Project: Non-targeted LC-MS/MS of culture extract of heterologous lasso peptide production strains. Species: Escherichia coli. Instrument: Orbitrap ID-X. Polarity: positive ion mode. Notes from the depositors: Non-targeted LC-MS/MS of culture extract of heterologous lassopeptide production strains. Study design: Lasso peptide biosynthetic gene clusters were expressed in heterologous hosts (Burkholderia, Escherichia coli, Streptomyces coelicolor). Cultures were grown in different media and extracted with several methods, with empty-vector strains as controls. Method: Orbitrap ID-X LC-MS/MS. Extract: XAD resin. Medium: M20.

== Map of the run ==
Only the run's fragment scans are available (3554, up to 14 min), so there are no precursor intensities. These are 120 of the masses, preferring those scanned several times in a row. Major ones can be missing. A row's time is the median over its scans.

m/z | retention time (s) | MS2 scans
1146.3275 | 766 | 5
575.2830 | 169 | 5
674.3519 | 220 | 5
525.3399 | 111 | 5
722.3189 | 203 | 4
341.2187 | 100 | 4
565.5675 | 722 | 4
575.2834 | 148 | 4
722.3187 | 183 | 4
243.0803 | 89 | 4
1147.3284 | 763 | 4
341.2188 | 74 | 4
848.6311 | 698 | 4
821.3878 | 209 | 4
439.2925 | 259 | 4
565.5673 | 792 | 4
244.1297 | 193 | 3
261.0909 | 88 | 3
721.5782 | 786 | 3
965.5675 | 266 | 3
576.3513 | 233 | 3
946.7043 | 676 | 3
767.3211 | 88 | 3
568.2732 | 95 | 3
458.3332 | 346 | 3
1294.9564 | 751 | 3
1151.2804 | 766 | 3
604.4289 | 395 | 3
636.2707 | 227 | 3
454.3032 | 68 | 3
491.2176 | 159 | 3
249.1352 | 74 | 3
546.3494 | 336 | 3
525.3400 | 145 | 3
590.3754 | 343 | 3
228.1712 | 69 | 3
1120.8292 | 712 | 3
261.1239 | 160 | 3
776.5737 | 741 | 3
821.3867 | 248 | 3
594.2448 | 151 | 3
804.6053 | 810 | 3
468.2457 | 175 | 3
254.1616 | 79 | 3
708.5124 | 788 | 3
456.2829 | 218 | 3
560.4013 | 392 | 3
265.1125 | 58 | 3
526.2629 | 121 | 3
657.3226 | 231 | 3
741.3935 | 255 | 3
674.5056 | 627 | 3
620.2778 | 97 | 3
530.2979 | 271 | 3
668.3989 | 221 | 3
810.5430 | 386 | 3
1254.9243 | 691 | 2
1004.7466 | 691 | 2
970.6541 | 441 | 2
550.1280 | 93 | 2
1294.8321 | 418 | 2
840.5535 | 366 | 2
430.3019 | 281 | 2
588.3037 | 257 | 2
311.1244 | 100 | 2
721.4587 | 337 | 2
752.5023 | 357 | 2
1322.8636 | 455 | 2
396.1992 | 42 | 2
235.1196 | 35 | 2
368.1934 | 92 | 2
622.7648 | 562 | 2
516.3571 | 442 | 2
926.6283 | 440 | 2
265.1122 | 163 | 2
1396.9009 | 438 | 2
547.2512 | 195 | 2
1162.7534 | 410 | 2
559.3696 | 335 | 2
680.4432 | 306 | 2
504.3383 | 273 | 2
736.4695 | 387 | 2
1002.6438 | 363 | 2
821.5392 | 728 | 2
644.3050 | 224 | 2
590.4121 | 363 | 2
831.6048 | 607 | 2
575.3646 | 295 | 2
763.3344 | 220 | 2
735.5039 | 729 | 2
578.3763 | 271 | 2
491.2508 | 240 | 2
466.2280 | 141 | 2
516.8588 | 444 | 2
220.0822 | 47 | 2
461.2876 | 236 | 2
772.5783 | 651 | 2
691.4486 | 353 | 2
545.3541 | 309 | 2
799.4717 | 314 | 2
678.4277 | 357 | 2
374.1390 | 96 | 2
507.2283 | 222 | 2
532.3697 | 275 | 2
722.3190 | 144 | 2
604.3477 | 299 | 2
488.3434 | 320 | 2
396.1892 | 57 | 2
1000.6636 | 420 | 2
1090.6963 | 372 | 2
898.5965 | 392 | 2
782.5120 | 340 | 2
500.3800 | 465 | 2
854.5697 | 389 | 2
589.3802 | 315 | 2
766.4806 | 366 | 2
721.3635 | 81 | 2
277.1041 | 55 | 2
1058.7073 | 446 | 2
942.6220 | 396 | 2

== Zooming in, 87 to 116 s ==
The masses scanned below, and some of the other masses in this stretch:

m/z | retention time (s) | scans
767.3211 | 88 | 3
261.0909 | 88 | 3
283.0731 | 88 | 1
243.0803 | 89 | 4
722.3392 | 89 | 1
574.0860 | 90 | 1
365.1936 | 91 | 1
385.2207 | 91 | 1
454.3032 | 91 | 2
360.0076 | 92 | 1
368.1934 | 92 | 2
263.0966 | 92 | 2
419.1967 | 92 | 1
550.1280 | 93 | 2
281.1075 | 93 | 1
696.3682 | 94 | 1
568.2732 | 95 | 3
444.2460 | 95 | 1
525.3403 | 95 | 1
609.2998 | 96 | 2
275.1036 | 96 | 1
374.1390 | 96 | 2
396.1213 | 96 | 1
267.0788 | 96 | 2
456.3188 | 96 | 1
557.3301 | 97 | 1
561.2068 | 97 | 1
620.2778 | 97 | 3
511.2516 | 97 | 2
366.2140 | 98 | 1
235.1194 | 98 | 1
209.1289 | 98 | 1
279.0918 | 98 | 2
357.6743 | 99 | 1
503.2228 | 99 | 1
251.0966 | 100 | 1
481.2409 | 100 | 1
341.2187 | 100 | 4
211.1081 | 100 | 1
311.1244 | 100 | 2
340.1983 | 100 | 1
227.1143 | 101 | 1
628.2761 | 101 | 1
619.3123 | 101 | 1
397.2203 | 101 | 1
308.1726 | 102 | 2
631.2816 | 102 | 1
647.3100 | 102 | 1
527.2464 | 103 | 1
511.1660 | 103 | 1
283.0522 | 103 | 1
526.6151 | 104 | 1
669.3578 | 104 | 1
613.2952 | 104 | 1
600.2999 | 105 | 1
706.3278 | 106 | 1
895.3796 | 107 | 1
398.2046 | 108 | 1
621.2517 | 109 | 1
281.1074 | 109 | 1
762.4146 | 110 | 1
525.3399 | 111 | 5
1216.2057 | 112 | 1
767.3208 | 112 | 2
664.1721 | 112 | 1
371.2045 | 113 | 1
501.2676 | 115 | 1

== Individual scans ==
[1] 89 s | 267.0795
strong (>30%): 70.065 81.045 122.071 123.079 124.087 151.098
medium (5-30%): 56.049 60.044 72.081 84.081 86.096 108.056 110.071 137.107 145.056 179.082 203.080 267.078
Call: Small ions: 137.107 C8H13N2+, 86.096 C5H12N+, 84.081 C5H10N+, 81.045 C4H5N2+, 72.081 C4H10N+, 70.065 C4H8N+, 60.044 C2H6NO+, 56.049 C3H6N+. Commonly read as 70.065 (proline immonium), though other structures fit. No formula scored well. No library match.

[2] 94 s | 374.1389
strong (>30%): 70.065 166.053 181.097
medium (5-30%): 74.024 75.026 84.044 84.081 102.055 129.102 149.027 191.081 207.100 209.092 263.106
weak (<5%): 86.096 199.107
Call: Ion C15H24N3O6S+, likely [M+H]+ of C15H23N3O6S; structure open. Likely class: Polypeptides.
Fragment ions: 70.065 C4H8N+; 74.024 C2H4NO2+; 75.026 C3H7S+; 84.044 C4H6NO+; 84.081 C5H10N+; 102.055 C4H8NO2+; 129.102 C6H13N2O+; 149.027 C5H9O3S+; 166.053 C5H12NO3S+; 181.097 C9H13N2O2+; 191.081 C10H11N2O2+; 209.092 C10H13N2O3+; 263.106 C10H19N2O4S+
Chance of each structure: CS(=O)CCC(NC(=O)C1CCCN1C(=O)C1CCC(=O)N1)C(=O)O as [M+H]+ (in silico) (9%); CS(=O)CCC(NC(=O)C1CCCN1C(=O)C(N)CCC(=O)O)C(=O)O as [M+H-H2O]+ (in silico) (7%); not listed (84%)

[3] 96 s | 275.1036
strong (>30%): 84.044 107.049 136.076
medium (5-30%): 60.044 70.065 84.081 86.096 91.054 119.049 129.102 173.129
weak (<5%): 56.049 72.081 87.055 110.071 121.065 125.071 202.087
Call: Ion formula probably C14H15N2O4+.
Fragment ions: 60.044 C2H6NO+; 70.065 C4H8N+; 84.044 C4H6NO+; 84.081 C5H10N+; 91.054 C7H7+; 107.049 C7H7O+; 119.049 C8H7O+; 136.076 C8H10NO+; 202.087 C12H12NO2+ (C2H3NO2 lost)

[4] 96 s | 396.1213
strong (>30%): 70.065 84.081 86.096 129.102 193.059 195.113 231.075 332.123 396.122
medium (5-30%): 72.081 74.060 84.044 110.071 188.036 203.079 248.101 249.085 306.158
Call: Appears at about the same time as scan 2, and the two masses fit one molecule, C15H23N3O6S, as [M+H]+ there and [M+Na]+ here. Without that clue: Small ions: 129.102 C6H13N2O+, 110.071 C5H8N3+, 86.096 C5H12N+, 84.081 C5H10N+, 84.044 C4H6NO+, 74.060 C3H8NO+, 72.081 C4H10N+, 70.065 C4H8N+. Commonly read as 110.071 (histidine immonium), 86.096 (leucine or isoleucine immonium), 84.081 (lysine or pipecolate immonium), though other structures fit. No formula scored well. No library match.

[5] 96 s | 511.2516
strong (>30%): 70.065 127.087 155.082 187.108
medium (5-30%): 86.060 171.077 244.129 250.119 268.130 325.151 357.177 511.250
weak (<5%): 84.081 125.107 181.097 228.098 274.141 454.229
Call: Tentatively CC(NC(=O)C1CCCN1C(=O)CNC(=O)C1CC(O)CN1C(=O)C1CCCN1C(=O)CN)C(=O)O or a related isomer (C22H34N6O8, [M+H]+). Likely class: Polypeptides.
Fragment ions: 70.065 C4H8N+; 86.060 C4H8NO+; 125.107 C7H13N2+; 127.087 C6H11N2O+; 155.082 C7H11N2O2+; 171.077 C7H11N2O3+; 187.108 C8H15N2O3+; 228.098 C9H14N3O4+; 244.129 C10H18N3O4+; 250.119 C12H16N3O3+; 268.130 C12H18N3O4+; 325.151 C14H21N4O5+; 357.177 C15H25N4O6+; 454.229 C20H32N5O7+ (C2H3NO lost); 511.250 C22H35N6O8+ (precursor)

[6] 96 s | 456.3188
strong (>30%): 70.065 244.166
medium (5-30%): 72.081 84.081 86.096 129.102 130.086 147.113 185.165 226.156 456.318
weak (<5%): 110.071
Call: The ion is C22H42N5O5+. Likely class: Polypeptides.
Fragment ions: 70.065 C4H8N+; 72.081 C4H10N+; 84.081 C5H10N+; 86.096 C5H12N+; 110.071 C5H8N3+; 129.102 C6H13N2O+; 130.086 C6H12NO2+; 147.113 C6H15N2O2+; 185.165 C10H21N2O+; 226.156 C11H20N3O2+; 244.166 C11H22N3O3+; 456.318 C22H42N5O5+ (precursor)

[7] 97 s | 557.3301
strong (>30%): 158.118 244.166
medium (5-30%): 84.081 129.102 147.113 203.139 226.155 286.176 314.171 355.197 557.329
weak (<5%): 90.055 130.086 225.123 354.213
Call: Ion C25H45N6O8+, likely [M+H]+ of C25H44N6O8; structure open. Likely class: Polypeptides.
Fragment ions: 84.081 C5H10N+; 129.102 C6H13N2O+; 147.113 C6H15N2O2+; 158.118 C8H16NO2+; 203.139 C9H19N2O3+; 226.155 C11H20N3O2+; 244.166 C11H22N3O3+; 286.176 C13H24N3O4+; 314.171 C14H24N3O5+; 355.197 C16H27N4O5+; 557.329 C25H45N6O8+ (precursor)

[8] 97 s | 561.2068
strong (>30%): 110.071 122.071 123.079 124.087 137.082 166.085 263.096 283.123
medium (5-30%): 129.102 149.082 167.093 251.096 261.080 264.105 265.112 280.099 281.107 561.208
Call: Small ions: 167.093 C7H11N4O+, 149.082 C7H9N4+, 137.082 C6H9N4+, 124.087 C6H10N3+, 122.071 C6H8N3+, 110.071 C5H8N3+. Commonly read as 110.071 (histidine immonium), though other structures fit. No formula scored well. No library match.

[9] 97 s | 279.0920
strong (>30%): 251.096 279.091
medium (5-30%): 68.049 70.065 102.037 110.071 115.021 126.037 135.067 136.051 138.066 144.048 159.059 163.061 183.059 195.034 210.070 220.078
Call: Ion formula probably C12H15N4O2S+.
Fragment ions: 68.049 C4H6N+; 70.065 C4H8N+; 102.037 C4H8NS+; 110.071 C5H8N3+; 115.021 C5H7OS+; 126.037 C6H8NS+; 135.067 C6H7N4+; 136.051 C6H6N3O+; 138.066 C6H8N3O+; 144.048 C6H10NOS+; 159.059 C6H11N2OS+; 163.061 C7H7N4O+; 183.059 C8H11N2OS+ (C4H4N2O lost); 195.034 C7H7N4OS+ (C5H8O lost); 210.070 C9H12N3OS+ (C3H3NO lost); 220.078 C10H12N4S+•; 251.096 C11H15N4OS+ (CO lost); 279.091 C12H15N4O2S+ (precursor)

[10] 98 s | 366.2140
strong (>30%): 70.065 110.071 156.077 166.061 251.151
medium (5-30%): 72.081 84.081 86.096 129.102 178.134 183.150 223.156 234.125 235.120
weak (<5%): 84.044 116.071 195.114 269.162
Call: Ion C17H28N5O4+, likely [M+H]+ of C17H27N5O4; structure open.
Fragment ions: 70.065 C4H8N+; 72.081 C4H10N+; 84.081 C5H10N+; 86.096 C5H12N+; 110.071 C5H8N3+; 129.102 C6H13N2O+; 156.077 C6H10N3O2+; 166.061 C7H8N3O2+; 178.134 C10H16N3+; 183.150 C10H19N2O+; 223.156 C11H19N4O+; 234.125 C12H16N3O2+; 235.120 C11H15N4O2+; 251.151 C12H19N4O2+
Chance of each structure for C17H27N5O4 [M+H]+: CC(C)CC(N)C(=O)N1CCCC1C(=O)NC(Cc1cnc[nH]1)C(=O)O (49%); CCC(C)C(N)C(=O)N1CCCC1C(=O)NC(Cc1cnc[nH]1)C(=O)O (6%); not listed (45%)

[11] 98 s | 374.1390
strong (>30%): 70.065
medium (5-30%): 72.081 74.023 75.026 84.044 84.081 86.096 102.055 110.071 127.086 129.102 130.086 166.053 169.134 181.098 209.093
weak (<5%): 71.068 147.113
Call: Ion C15H24N3O6S+, likely [M+H]+ of C15H23N3O6S; structure open. Likely class: Polypeptides.
Fragment ions: 70.065 C4H8N+; 72.081 C4H10N+; 74.023 C2H4NO2+; 75.026 C3H7S+; 84.044 C4H6NO+; 84.081 C5H10N+; 86.096 C5H12N+; 102.055 C4H8NO2+; 110.071 C5H8N3+; 127.086 C6H11N2O+; 129.102 C6H13N2O+; 130.086 C6H12NO2+; 147.113 C6H15N2O2+; 166.053 C5H12NO3S+; 169.134 C9H17N2O+; 181.098 C9H13N2O2+; 209.093 C10H13N2O3+
Chance of each structure: CS(=O)CCC(NC(=O)C1CCCN1C(=O)C1CCC(=O)N1)C(=O)O as [M+H]+ (in silico) (9%); CS(=O)CCC(NC(=O)C1CCCN1C(=O)C(N)CCC(=O)O)C(=O)O as [M+H-H2O]+ (in silico) (7%); not listed (84%)

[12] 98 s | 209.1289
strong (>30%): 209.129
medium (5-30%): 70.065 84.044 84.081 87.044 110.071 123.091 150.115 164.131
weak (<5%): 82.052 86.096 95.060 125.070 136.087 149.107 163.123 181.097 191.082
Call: The ion is C11H17N2O2+.
Fragment ions: 70.065 C4H8N+; 84.044 C4H6NO+; 84.081 C5H10N+; 86.096 C5H12N+; 87.044 C4H7O2+; 95.060 C5H7N2+; 123.091 C7H11N2+ (C4H6O2 lost); 125.070 C6H9N2O+ (C5H8O lost); 149.107 C9H13N2+ (C2H4O2 lost); 150.115 C9H14N2+•; 163.123 C10H15N2+ (CH2O2 lost); 164.131 C10H16N2+•; 181.097 C9H13N2O2+ (C2H4 lost); 209.129 C11H17N2O2+ (precursor)

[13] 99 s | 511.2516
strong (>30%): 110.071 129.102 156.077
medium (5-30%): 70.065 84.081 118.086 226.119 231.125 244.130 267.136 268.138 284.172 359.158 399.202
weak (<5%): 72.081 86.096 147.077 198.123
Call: Tentatively CC(NC(=O)C1CCCN1C(=O)CNC(=O)C1CC(O)CN1C(=O)C1CCCN1C(=O)CN)C(=O)O or a related isomer (C22H34N6O8, [M+H]+). Likely class: Polypeptides. A better scan would help confirm this.
Fragment ions: 70.065 C4H8N+; 84.081 C5H10N+; 86.096 C5H12N+; 110.071 C5H8N3+; 118.086 C5H12NO2+; 129.102 C6H13N2O+; 147.077 C5H11N2O3+; 156.077 C6H10N3O2+; 226.119 C10H16N3O3+; 231.125 C12H15N4O+; 244.130 C10H18N3O4+; 267.136 C14H15N6+; 284.172 C12H22N5O3+

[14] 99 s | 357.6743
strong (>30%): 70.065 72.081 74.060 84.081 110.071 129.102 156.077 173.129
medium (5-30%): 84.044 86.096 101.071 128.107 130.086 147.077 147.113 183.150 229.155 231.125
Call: Small ions: 156.077 C6H10N3O2+, 147.113 C6H15N2O2+, 147.077 C5H11N2O3+, 130.086 C6H12NO2+, 129.102 C6H13N2O+, 128.107 C7H14NO+, 110.071 C5H8N3+, 101.071 C4H9N2O+, 86.096 C5H12N+, 84.081 C5H10N+, 84.044 C4H6NO+, 74.060 C3H8NO+, 72.081 C4H10N+, 70.065 C4H8N+. Commonly read as 110.071 (histidine immonium), 86.096 (leucine or isoleucine immonium), 84.081 (lysine or pipecolate immonium), though other structures fit. No formula scored well. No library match.

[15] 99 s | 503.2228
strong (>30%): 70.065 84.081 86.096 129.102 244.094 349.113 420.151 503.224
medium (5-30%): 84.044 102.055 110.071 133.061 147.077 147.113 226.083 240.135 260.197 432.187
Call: Small ions: 147.113 C6H15N2O2+, 147.077 C5H11N2O3+, 129.102 C6H13N2O+, 110.071 C5H8N3+, 102.055 C4H8NO2+, 86.096 C5H12N+, 84.081 C5H10N+, 84.044 C4H6NO+, 70.065 C4H8N+. Commonly read as 86.096 (leucine or isoleucine immonium), 84.081 (lysine or pipecolate immonium), 84.044 (glutamate or glutamine fragment), though other structures fit. No formula scored well. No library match.

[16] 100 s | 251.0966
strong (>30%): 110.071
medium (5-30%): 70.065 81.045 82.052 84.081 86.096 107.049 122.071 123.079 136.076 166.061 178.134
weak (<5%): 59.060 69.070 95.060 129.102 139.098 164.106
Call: Ion formula probably C11H15N4OS+.
Fragment ions: 59.060 C2H7N2+; 70.065 C4H8N+; 81.045 C4H5N2+; 84.081 C5H10N+; 86.096 C5H12N+; 107.049 C7H7O+; 110.071 C5H8N3+; 122.071 C6H8N3+; 136.076 C8H10NO+

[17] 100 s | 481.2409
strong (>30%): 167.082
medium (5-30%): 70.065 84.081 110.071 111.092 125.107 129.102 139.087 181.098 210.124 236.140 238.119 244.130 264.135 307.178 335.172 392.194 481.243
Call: Ion formula probably C21H33N6O7+. A better scan would help confirm this.
Fragment ions: 70.065 C4H8N+; 84.081 C5H10N+; 110.071 C5H8N3+; 111.092 C6H11N2+; 125.107 C7H13N2+; 129.102 C6H13N2O+; 139.087 C7H11N2O+; 167.082 C8H11N2O2+; 181.098 C9H13N2O2+; 210.124 C10H16N3O2+; 236.140 C12H18N3O2+; 238.119 C11H16N3O3+; 244.130 C10H18N3O4+; 264.135 C13H18N3O3+; 307.178 C15H23N4O3+; 335.172 C16H23N4O4+; 392.194 C18H26N5O5+ (C3H7NO2 lost); 481.243 C21H33N6O7+ (precursor)

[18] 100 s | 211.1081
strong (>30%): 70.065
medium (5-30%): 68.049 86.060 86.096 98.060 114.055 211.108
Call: Tentatively Cyclic-Pro-hyp, O=C1C2CC(O)CN2C(=O)C2CCCN12 or a related isomer (C10H14N2O3, [M+H]+). Likely class: Carboxylic acids and derivatives.
Fragment ions: 68.049 C4H6N+; 70.065 C4H8N+; 86.060 C4H8NO+; 86.096 C5H12N+; 98.060 C5H8NO+; 114.055 C5H8NO2+ (C5H7NO lost); 211.108 C10H15N2O3+ (precursor)

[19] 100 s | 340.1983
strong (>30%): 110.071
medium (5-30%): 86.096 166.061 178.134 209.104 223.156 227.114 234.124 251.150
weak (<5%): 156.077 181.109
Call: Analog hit: Histidinyl-Isoleucine | CCC(C)C(NC(=O)C(N)Cc1c[nH]cn1)C(=O)O | [M+H]+ | delta +71.0371 | +C3H5NO. Formula C15H25N5O4, [M+H]+. Suggests an alanine-size residue added. The formula is firmer than the structure.
Fragment ions: 86.096 C5H12N+; 110.071 C5H8N3+; 156.077 C6H10N3O2+; 166.061 C7H8N3O2+; 178.134 C10H16N3+; 181.109 C8H13N4O+; 209.104 C9H13N4O2+; 223.156 C11H19N4O+; 227.114 C9H15N4O3+; 251.150 C12H19N4O2+ (C3H7NO2 lost)

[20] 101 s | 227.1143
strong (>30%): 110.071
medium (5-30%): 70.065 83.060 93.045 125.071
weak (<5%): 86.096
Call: The ion is C9H15N4O3+. Likely class: Carboxylic acids and derivatives.
Fragment ions: 70.065 C4H8N+; 83.060 C4H7N2+; 86.096 C5H12N+; 93.045 C5H5N2+; 110.071 C5H8N3+; 125.071 C6H9N2O+

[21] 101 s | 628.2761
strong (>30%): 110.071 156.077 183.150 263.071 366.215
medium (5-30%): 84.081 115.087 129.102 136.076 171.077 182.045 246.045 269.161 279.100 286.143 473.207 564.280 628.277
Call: Small ions: 171.077 C7H11N2O3+, 156.077 C6H10N3O2+, 136.076 C8H10NO+, 129.102 C6H13N2O+, 115.087 C5H11N2O+, 110.071 C5H8N3+, 84.081 C5H10N+. Commonly read as 136.076 (tyrosine immonium), 110.071 (histidine immonium), though other structures fit. No formula scored well. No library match.

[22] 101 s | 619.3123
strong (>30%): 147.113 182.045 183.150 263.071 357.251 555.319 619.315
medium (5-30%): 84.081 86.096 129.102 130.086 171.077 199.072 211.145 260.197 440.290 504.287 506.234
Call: Small ions: 171.077 C7H11N2O3+, 147.113 C6H15N2O2+, 130.086 C6H12NO2+, 129.102 C6H13N2O+, 86.096 C5H12N+, 84.081 C5H10N+. Commonly read as 84.081 (lysine or pipecolate immonium), though other structures fit. No formula scored well. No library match.

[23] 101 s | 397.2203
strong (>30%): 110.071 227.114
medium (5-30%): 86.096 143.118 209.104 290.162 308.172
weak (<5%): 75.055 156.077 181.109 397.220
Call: Ion C17H29N6O5+, likely [M+H]+ of C17H28N6O5; structure open. Likely class: Polypeptides.
Fragment ions: 86.096 C5H12N+; 110.071 C5H8N3+; 143.118 C7H15N2O+; 156.077 C6H10N3O2+; 209.104 C9H13N4O2+; 227.114 C9H15N4O3+; 290.162 C14H20N5O2+; 308.172 C14H22N5O3+ (C3H7NO2 lost); 397.220 C17H29N6O5+ (precursor)
Chance of each structure for C17H28N6O5 [M+H]+: CC(C)CC(NC(=O)CN)C(=O)NC(Cc1cnc[nH]1)C(=O)NC(C)C(=O)O (in silico) (12%); CCC(C)C(NC(=O)CN)C(=O)NC(Cc1cnc[nH]1)C(=O)NC(C)C(=O)O (in silico) (10%); not listed (78%)

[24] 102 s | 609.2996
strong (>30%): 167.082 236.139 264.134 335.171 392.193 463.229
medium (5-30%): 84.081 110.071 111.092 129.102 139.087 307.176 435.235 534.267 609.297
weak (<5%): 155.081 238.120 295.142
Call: Ion formula probably C26H41N8O9+. This ion alone may not settle the call.
Fragment ions: 84.081 C5H10N+; 110.071 C5H8N3+; 111.092 C6H11N2+; 129.102 C6H13N2O+; 139.087 C7H11N2O+; 167.082 C8H11N2O2+; 236.139 C12H18N3O2+; 264.134 C13H18N3O3+; 463.229 C21H31N6O6+; 534.267 C24H36N7O7+ (C2H5NO2 lost); 609.297 C26H41N8O9+ (precursor)

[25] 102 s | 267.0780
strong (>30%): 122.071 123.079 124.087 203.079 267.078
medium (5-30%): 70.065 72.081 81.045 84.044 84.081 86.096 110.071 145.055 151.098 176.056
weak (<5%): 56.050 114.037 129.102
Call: Tentatively Cyclo(L-Pro-OMet), C[S+]([O-])CCC1NC(=O)C2CCCN2C1=O or a related isomer (C10H16N2O3S, [M+Na]+). Likely class: Carboxylic acids and derivatives. This ion alone may not settle the call.
Fragment ions: 56.050 C3H6N+; 70.065 C4H8N+; 72.081 C4H10N+; 81.045 C4H5N2+; 84.044 C4H6NO+; 84.081 C5H10N+; 86.096 C5H12N+; 114.037 C5H8NS+; 123.079 C6H12NaO+; 129.102 C6H13N2O+; 176.056 C7H9N2NaO2+•; 203.079 C9H12N2NaO2+ (CH4OS lost); 267.078 C10H16N2NaO3S+ (precursor)

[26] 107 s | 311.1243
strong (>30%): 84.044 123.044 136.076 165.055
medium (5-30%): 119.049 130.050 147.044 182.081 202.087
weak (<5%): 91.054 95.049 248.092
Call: [M+H]+ of Glutamyltyrosine (C14H18N2O6); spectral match. NC(CCC(=O)NC(Cc1ccc(O)cc1)C(=O)O)C(=O)O. (Carboxylic acids and derivatives).
Fragment ions: 84.044 C4H6NO+; 91.054 C7H7+ benzyl/tropylium; 95.049 C6H7O+ (*c1ccc(O)cc1); 119.049 C8H7O+; 123.044 C7H7O2+; 130.050 C5H8NO3+ (*C(=O)CCC(N)C(=O)O); 136.076 C8H10NO+ tyrosine immonium; 147.044 C9H7O2+; 165.055 C9H9O3+ (*C(Cc1ccc(O)cc1)C(=O)O); 182.081 C9H12NO3+ (*NC(Cc1ccc(O)cc1)C(=O)O); 202.087 C12H12NO2+; 248.092 C13H14NO4+ (CH5NO2 lost)

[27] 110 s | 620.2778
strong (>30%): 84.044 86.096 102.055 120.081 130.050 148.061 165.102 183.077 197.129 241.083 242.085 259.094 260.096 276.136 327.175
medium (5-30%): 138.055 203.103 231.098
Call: Ion C25H42N5O13+, likely [M+H]+ of C25H41N5O13; structure open. Likely class: Polypeptides. A better scan would help confirm this.
Fragment ions: 84.044 C4H6NO+; 86.096 C5H12N+; 102.055 C4H8NO2+; 120.081 C8H10N+; 130.050 C5H8NO3+; 138.055 C7H8NO2+; 148.061 C5H10NO4+; 165.102 C9H13N2O+; 183.077 C8H11N2O3+; 197.129 C10H17N2O2+; 203.103 C8H15N2O4+; 231.098 C9H15N2O5+; 241.083 C10H13N2O5+; 276.136 C16H20O4+•
Chance of each structure for C25H41N5O13 [M+H]+: CC(C)CC(N)C(=O)NC(C(=O)NC(CCC(=O)O)C(=O)NC(CCC(=O)O)C(=O)NC(CCC(=O)O)C(=O)O)C(C)O (in silico) (8%); CCC(C)C(N)C(=O)NC(C(=O)NC(CCC(=O)O)C(=O)NC(CCC(=O)O)C(=O)NC(CCC(=O)O)C(=O)O)C(C)O (in silico) (4%); not listed (88%)

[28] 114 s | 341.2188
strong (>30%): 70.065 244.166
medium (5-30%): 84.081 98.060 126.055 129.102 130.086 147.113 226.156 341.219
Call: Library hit: prolylprolyllysine; C16H28N4O4; [M+H]+; C(N)CCCC(NC(=O)C1CCCN1C(=O)C1CCCN1)C(=O)O. Class: Organic Polymers / Polypeptides.
Fragment ions: 70.065 C4H8N+ pyrrolinium (proline/pyrrolidine immonium); 84.081 C5H10N+; 98.060 C5H8NO+ (*C(=O)C1CCCN1); 126.055 C6H8NO2+; 129.102 C6H13N2O+; 130.086 C6H12NO2+ (*C(CCCCN)C(=O)O); 147.113 C6H15N2O2+ (*NC(CCCCN)C(=O)O); 226.156 C11H20N3O2+; 244.166 C11H22N3O3+ (*N1CCCC1C(=O)NC(CCCCN)C(=O)O); 341.219 C16H29N4O4+ (precursor)

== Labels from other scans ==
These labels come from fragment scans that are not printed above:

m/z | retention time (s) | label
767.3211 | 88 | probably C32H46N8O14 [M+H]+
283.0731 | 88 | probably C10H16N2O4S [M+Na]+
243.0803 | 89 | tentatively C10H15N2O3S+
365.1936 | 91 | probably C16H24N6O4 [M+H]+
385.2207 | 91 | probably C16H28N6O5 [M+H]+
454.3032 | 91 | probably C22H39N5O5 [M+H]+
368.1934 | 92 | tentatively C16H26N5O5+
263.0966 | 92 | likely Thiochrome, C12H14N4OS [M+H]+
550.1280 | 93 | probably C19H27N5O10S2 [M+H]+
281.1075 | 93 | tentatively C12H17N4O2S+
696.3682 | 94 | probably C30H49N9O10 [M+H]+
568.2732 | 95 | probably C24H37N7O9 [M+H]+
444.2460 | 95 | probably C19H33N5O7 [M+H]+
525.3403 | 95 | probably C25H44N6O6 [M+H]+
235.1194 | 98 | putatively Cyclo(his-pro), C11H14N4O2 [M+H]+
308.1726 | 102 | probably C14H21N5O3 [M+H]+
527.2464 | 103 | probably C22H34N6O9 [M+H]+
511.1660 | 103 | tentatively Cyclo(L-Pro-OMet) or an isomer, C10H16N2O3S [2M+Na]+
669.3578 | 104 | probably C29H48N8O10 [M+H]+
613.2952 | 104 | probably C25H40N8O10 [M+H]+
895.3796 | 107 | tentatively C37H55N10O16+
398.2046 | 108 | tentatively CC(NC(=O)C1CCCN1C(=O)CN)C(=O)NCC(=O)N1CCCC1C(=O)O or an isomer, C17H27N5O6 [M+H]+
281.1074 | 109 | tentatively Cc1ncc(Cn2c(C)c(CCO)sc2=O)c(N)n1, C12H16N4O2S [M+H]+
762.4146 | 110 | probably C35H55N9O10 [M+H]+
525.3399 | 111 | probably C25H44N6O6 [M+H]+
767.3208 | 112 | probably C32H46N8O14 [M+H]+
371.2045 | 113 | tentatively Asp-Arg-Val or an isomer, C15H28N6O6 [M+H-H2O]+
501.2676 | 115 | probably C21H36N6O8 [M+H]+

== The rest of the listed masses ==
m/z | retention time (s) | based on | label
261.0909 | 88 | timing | probably [M+H]+ of the molecule that gives 283.0731 (C10H16N2O4S)
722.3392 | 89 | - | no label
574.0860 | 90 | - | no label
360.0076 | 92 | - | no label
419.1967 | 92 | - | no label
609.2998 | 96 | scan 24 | tentatively C26H41N8O9+
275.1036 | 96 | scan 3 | tentatively C14H15N2O4+
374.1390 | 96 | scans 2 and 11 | probably C15H23N3O6S [M+H]+
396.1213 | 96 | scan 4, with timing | probably [M+Na]+ of the molecule that gives 374.1390 (C15H23N3O6S)
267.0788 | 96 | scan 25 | tentatively Cyclo(L-Pro-OMet) or an isomer, C10H16N2O3S [M+Na]+
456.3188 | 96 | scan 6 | C22H42N5O5+
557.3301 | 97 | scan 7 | probably C25H44N6O8 [M+H]+
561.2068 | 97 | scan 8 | no label
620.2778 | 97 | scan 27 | probably C25H41N5O13 [M+H]+
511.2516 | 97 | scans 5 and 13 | tentatively CC(NC(=O)C1CCCN1C(=O)CNC(=O)C1CC(O)CN1C(=O)C1CCCN1C(=O)CN)C(=O)O or an isomer, C22H34N6O8 [M+H]+
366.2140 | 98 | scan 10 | probably C17H27N5O4 [M+H]+
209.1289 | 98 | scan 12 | C11H17N2O2+
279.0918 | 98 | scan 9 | tentatively C12H15N4O2S+
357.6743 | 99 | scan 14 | no label
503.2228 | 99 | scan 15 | no label
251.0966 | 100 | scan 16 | tentatively C11H15N4OS+
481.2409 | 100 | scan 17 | tentatively C21H33N6O7+
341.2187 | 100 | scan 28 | putatively prolylprolyllysine, C16H28N4O4 [M+H]+
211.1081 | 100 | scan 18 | tentatively Cyclic-Pro-hyp or an isomer, C10H14N2O3 [M+H]+
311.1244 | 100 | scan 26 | putatively Glutamyltyrosine, C14H18N2O6 [M+H]+
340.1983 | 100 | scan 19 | probably C15H25N5O4 [M+H]+
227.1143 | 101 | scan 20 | C9H15N4O3+
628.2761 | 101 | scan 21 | no label
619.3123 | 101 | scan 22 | no label
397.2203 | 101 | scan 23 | probably C17H28N6O5 [M+H]+
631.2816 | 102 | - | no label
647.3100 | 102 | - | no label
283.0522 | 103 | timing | probably [M+K]+ of the molecule that gives 511.1660 (tentatively Cyclo(L-Pro-OMet) or an isomer)
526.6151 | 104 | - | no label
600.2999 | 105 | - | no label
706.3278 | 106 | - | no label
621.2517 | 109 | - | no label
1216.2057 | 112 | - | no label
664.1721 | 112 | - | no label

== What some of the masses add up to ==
- At 88 s, 2 masses probably come from one molecule, C10H16N2O4S: 283.0731 [M+Na]+ and 261.0909 [M+H]+.
- At 96 s, 2 masses probably come from one molecule, C15H23N3O6S: 374.1390 [M+H]+ and 396.1213 [M+Na]+.
- At 103 s, 2 masses probably come from one molecule, tentatively Cyclo(L-Pro-OMet) or an isomer (C10H16N2O3S): 511.1660 [2M+Na]+ and 283.0522 [M+K]+.